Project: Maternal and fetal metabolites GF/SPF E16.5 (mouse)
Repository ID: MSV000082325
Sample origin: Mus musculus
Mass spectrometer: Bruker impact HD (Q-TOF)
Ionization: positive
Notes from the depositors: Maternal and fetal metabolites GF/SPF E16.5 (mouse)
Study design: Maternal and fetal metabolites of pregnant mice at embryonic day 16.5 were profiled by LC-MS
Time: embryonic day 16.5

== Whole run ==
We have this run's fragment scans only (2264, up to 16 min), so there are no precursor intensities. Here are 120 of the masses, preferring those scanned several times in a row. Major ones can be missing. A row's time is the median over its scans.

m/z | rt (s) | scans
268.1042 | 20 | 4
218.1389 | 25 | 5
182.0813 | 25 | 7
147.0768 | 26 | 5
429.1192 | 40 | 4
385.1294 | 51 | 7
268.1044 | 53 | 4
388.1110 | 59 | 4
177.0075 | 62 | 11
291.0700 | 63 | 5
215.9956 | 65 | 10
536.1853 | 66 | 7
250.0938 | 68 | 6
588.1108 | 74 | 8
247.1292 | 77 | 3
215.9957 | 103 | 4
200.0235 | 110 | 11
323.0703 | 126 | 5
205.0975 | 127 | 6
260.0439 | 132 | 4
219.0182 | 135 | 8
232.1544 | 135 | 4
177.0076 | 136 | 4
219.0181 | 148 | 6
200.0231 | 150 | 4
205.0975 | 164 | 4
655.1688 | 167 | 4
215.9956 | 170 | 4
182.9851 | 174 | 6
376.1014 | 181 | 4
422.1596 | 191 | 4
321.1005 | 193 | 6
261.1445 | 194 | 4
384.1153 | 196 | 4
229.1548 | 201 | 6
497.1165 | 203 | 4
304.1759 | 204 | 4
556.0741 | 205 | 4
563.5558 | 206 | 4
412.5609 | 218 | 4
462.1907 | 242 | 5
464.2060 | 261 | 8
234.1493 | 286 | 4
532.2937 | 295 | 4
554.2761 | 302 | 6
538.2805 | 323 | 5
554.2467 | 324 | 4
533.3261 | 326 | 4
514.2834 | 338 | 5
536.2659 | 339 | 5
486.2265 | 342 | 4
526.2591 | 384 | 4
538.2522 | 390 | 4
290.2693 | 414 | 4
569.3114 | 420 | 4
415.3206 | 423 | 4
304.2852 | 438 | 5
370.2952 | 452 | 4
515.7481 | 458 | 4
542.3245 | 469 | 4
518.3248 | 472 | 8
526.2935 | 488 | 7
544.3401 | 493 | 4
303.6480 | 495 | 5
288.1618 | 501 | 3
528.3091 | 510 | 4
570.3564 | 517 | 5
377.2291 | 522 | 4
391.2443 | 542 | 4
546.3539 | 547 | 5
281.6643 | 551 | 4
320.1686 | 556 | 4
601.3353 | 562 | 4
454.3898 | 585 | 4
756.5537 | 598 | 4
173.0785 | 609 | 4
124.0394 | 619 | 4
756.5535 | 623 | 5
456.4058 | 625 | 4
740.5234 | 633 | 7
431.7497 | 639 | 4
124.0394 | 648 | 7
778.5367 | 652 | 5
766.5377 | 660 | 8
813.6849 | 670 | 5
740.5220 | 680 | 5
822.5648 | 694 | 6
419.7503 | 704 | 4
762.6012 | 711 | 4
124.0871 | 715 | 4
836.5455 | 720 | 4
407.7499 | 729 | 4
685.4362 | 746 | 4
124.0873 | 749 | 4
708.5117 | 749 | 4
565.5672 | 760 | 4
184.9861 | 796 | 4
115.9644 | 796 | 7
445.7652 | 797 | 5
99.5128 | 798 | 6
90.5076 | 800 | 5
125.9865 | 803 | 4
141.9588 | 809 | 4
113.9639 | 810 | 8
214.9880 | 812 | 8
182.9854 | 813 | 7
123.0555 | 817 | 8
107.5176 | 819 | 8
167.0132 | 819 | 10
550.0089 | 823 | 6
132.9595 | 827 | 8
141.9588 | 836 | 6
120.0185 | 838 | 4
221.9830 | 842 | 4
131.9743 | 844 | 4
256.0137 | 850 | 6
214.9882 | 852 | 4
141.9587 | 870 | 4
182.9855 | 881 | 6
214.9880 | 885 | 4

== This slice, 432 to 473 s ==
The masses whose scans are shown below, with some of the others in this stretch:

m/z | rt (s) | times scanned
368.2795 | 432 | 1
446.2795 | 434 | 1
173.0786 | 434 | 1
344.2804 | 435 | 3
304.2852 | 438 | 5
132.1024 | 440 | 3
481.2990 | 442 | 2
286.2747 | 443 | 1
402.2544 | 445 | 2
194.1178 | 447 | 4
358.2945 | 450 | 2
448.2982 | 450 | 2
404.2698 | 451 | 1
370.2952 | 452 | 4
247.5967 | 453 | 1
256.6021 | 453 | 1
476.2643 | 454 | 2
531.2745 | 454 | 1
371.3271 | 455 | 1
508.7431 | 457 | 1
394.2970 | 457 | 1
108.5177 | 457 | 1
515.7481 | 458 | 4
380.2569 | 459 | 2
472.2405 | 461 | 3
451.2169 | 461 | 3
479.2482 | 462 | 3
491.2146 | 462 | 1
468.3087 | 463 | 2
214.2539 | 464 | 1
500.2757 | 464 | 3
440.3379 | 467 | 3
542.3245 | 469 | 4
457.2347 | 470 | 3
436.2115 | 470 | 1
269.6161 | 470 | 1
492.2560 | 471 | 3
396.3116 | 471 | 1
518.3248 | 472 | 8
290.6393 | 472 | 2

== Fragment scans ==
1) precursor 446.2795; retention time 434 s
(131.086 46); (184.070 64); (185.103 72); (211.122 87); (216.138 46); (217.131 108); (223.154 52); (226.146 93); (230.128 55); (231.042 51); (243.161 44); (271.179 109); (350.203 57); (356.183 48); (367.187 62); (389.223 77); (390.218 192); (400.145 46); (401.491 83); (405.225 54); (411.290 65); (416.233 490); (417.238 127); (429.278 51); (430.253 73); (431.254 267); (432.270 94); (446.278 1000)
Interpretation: Losses from the precursor: C4H8 to 390.218. Small ions: 131.086 C10H11+.

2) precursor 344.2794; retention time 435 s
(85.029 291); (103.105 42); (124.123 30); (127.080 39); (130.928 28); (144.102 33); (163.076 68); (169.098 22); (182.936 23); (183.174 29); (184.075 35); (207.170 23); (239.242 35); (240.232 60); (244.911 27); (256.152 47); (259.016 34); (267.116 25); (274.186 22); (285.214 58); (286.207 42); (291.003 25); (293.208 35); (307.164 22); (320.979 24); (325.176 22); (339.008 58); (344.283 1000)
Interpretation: Small ions: 144.102 C7H14NO2+, 85.029 C4H5O2+. Tentative formulas, best first: C19H38NO4+, score 0.29. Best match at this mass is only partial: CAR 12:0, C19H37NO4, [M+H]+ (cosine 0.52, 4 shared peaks).

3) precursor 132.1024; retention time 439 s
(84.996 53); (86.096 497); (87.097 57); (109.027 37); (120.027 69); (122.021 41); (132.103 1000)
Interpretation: C6H14NO2+; most likely C6H13NO2 as [M+H]+. No structure assigned. Estimated probability 0.98. Class: Carboxylic acids and derivatives.
Assigned peaks:
86.096: C5H12N+
132.103: C6H14NO2+ (precursor)
Candidates for C6H13NO2 [M+H]+, with the chance of each:
Leucine, CC(C)CC(N)C(=O)O: 30%
Isoleucine, CCC(C)C(N)C(=O)O: 4%
not listed: 66%

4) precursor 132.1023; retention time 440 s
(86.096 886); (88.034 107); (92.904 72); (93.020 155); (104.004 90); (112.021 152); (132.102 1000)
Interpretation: C6H14NO2+; most likely C6H13NO2 as [M+H]+. No structure assigned. Estimated probability 0.98. Class: Carboxylic acids and derivatives.
Assigned peaks:
86.096: C5H12N+
132.102: C6H14NO2+ (precursor)
Candidates for C6H13NO2 [M+H]+, with the chance of each:
Isoleucine, CCC(C)C(N)C(=O)O: 18%
Leucine, CC(C)CC(N)C(=O)O: 6%
not listed: 76%

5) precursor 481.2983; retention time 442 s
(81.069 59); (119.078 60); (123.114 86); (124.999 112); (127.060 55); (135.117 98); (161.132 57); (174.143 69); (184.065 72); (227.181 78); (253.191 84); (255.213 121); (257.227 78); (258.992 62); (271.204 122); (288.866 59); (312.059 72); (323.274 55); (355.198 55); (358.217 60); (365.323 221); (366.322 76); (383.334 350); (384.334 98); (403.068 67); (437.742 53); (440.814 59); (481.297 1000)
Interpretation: Small ions: 161.132 C12H17+, 135.117 C10H15+.

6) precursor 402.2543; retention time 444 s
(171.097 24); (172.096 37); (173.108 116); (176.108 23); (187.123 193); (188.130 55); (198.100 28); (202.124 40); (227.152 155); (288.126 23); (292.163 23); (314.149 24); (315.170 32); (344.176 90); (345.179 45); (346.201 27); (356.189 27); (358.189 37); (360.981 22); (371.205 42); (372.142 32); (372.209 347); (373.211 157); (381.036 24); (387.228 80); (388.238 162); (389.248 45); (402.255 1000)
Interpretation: Ion formula probably C26H32N3O+.

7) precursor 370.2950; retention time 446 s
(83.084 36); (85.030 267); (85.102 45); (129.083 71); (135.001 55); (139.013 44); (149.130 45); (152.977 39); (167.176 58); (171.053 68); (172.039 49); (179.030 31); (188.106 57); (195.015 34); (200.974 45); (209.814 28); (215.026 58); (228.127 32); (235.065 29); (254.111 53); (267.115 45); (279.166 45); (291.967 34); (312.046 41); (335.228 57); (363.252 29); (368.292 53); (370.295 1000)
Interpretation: Ion formula probably C21H40NO4+.

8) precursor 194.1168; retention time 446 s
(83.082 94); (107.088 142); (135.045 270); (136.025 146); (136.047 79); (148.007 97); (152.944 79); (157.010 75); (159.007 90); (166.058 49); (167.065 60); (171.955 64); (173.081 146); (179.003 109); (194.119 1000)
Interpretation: Ion formula probably C11H16NO2+. A better scan would help confirm this.

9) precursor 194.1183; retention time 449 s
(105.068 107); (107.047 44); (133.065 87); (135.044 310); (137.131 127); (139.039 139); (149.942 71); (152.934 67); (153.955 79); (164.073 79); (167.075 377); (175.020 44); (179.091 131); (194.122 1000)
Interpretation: Losses from the precursor: C3H9N to 135.044.

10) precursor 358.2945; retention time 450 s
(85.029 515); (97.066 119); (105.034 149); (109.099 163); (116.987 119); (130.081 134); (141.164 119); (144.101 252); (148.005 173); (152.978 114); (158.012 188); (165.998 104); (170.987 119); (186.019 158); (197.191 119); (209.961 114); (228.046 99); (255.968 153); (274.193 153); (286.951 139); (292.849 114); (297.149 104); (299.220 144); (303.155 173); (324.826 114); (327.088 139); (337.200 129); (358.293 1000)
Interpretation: Level 3: CAR 13:0 | C20H39NO4 | [M+H]+. Branching and the place of the chain on the backbone are not determined.
Assigned peaks:
85.029: C4H5O2+
97.066: C6H9O+
105.034: C7H5O+
141.164: C10H21+
144.101: C7H14NO2+
197.191: C13H25O+
358.293: C20H40NO4+ (precursor)

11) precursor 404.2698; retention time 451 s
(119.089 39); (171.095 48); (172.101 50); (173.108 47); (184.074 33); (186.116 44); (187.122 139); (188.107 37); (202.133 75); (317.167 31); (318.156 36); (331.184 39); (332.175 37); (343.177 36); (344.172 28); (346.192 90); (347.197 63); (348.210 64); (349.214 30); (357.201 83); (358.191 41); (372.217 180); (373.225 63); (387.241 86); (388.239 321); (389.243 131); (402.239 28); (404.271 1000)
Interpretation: C26H34N3O+; most likely C26H33N3O as [M+H]+. No structure assigned. Estimated probability 0.72.
Assigned peaks:
172.101: C11H12N2+•
173.108: C11H13N2+
186.116: C12H14N2+•
187.122: C12H15N2+
188.107: C12H14NO+
202.133: C12H16N3+
332.175: C21H22N3O+
346.192: C22H24N3O+
387.241: C26H31N2O+
388.239: C25H30N3O+
404.271: C26H34N3O+ (precursor)

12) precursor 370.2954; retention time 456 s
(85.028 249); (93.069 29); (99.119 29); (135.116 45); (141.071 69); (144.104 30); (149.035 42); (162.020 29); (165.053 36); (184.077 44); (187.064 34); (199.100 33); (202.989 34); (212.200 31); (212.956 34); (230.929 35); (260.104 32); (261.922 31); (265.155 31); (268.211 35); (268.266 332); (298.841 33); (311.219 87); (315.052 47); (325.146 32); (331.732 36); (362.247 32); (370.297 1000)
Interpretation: Ion formula probably C21H40NO4+.

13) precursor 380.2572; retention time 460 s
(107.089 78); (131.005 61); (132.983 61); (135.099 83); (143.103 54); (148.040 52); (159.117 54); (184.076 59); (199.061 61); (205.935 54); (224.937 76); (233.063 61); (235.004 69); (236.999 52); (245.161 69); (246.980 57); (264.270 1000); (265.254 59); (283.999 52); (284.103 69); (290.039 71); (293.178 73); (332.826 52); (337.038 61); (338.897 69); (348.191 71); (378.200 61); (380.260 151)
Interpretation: The ion is C18H39NO5P+. Some main peaks are unassigned, so the spectrum may be mixed.

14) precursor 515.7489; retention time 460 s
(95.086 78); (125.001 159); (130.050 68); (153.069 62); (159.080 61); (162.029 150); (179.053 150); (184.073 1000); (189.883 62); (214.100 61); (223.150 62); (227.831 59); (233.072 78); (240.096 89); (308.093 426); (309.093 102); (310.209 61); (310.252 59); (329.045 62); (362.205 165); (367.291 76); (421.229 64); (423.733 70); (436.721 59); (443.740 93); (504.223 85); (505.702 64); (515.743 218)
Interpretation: Small ions: 130.050 C5H8NO3+, 95.086 C7H11+.

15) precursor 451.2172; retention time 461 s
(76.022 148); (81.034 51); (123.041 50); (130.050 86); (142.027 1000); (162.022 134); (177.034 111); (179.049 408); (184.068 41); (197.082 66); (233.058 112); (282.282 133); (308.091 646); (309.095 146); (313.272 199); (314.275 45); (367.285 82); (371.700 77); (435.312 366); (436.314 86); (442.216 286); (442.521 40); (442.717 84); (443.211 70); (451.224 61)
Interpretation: Small ions: 130.050 C5H8NO3+, 81.034 C5H5O+.

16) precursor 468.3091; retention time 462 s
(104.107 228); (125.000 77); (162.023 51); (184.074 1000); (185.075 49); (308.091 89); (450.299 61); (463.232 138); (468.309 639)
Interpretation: [M+H]+ of LPC 14:0, C22H46NO7P (rule-based lipid annotation).
Assigned peaks:
104.107: C5H14NO+
125.000: C2H6O4P+
184.074: C5H15NO4P+
450.299: C22H45NO6P+
468.309: C22H47NO7P+ (precursor)

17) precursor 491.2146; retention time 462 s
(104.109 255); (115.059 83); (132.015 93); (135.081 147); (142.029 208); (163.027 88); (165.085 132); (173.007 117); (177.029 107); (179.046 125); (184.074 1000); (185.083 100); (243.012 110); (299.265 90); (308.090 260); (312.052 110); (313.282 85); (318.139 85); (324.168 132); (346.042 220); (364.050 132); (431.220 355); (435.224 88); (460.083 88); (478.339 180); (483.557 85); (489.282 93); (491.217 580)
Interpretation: Small ions: 135.081 C9H11O+.

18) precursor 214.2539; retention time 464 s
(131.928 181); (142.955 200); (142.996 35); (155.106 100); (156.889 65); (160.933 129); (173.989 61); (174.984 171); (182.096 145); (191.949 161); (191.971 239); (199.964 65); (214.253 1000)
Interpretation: Ion formula probably C14H32N+. A better scan would help confirm this. Some main peaks are unassigned, so the spectrum may be mixed.

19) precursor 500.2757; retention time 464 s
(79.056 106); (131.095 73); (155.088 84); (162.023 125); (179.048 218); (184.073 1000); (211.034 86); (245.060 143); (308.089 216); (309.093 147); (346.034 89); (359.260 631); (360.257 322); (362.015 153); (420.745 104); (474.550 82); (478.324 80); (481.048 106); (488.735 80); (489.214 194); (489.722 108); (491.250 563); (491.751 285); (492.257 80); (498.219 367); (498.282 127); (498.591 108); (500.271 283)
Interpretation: Ion formula probably C25H43NO7P+. Estimated probability 0.90. Class: Glycerophospholipids. A better scan would help confirm this.
Assigned peaks:
179.048: C13H7O+
184.073: C5H15NO4P+
245.060: C17H9O2+
308.089: C11H19NO7P+

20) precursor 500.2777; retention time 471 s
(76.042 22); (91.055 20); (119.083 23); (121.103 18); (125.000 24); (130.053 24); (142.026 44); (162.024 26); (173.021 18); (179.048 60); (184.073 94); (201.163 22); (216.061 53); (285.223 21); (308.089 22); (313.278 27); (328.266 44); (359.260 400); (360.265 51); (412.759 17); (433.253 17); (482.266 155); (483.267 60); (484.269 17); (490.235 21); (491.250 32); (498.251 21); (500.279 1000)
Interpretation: Ion formula probably C25H43NO7P+. Estimated probability 0.87. Class: Glycerophospholipids.
Assigned peaks:
91.055: C7H7+
125.000: C2H6O4P+
142.026: C2H9NO4P+
173.021: C3H10O6P+
179.048: C6H12O4P+
184.073: C5H15NO4P+
201.163: C15H21+
308.089: C11H19NO7P+
359.260: C23H35O3+
482.266: C25H41NO6P+
500.279: C25H43NO7P+ (precursor)

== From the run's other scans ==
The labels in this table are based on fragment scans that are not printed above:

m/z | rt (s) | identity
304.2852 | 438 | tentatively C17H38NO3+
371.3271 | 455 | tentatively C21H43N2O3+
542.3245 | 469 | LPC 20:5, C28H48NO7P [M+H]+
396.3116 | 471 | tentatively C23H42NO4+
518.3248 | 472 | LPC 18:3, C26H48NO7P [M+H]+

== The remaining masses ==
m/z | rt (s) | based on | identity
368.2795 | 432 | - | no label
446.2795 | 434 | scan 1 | no label
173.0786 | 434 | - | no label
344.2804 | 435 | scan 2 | no label
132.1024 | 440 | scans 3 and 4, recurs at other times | probably C6H13NO2 [M+H]+ (perhaps background, or a peak's tail)
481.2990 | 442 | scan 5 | no label
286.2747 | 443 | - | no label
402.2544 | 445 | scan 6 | tentatively C26H32N3O+
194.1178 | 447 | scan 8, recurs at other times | tentatively C11H16NO2+ (perhaps background, or a peak's tail)
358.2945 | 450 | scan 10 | CAR 13:0, C20H39NO4 [M+H]+
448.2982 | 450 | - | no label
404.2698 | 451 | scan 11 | probably C26H33N3O [M+H]+
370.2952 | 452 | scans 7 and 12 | tentatively C21H40NO4+
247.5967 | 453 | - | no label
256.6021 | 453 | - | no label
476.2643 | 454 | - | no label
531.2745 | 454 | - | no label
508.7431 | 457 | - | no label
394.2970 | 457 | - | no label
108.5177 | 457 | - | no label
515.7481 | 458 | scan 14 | no label
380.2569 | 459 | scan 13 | probably C18H39NO5P+ (the spectrum may be mixed)
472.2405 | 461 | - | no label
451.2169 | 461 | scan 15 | no label
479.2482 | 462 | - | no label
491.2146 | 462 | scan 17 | no label
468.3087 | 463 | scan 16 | LPC 14:0, C22H46NO7P [M+H]+
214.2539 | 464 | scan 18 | tentatively C14H32N+ (the spectrum may be mixed)
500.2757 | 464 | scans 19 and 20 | tentatively C25H43NO7P+
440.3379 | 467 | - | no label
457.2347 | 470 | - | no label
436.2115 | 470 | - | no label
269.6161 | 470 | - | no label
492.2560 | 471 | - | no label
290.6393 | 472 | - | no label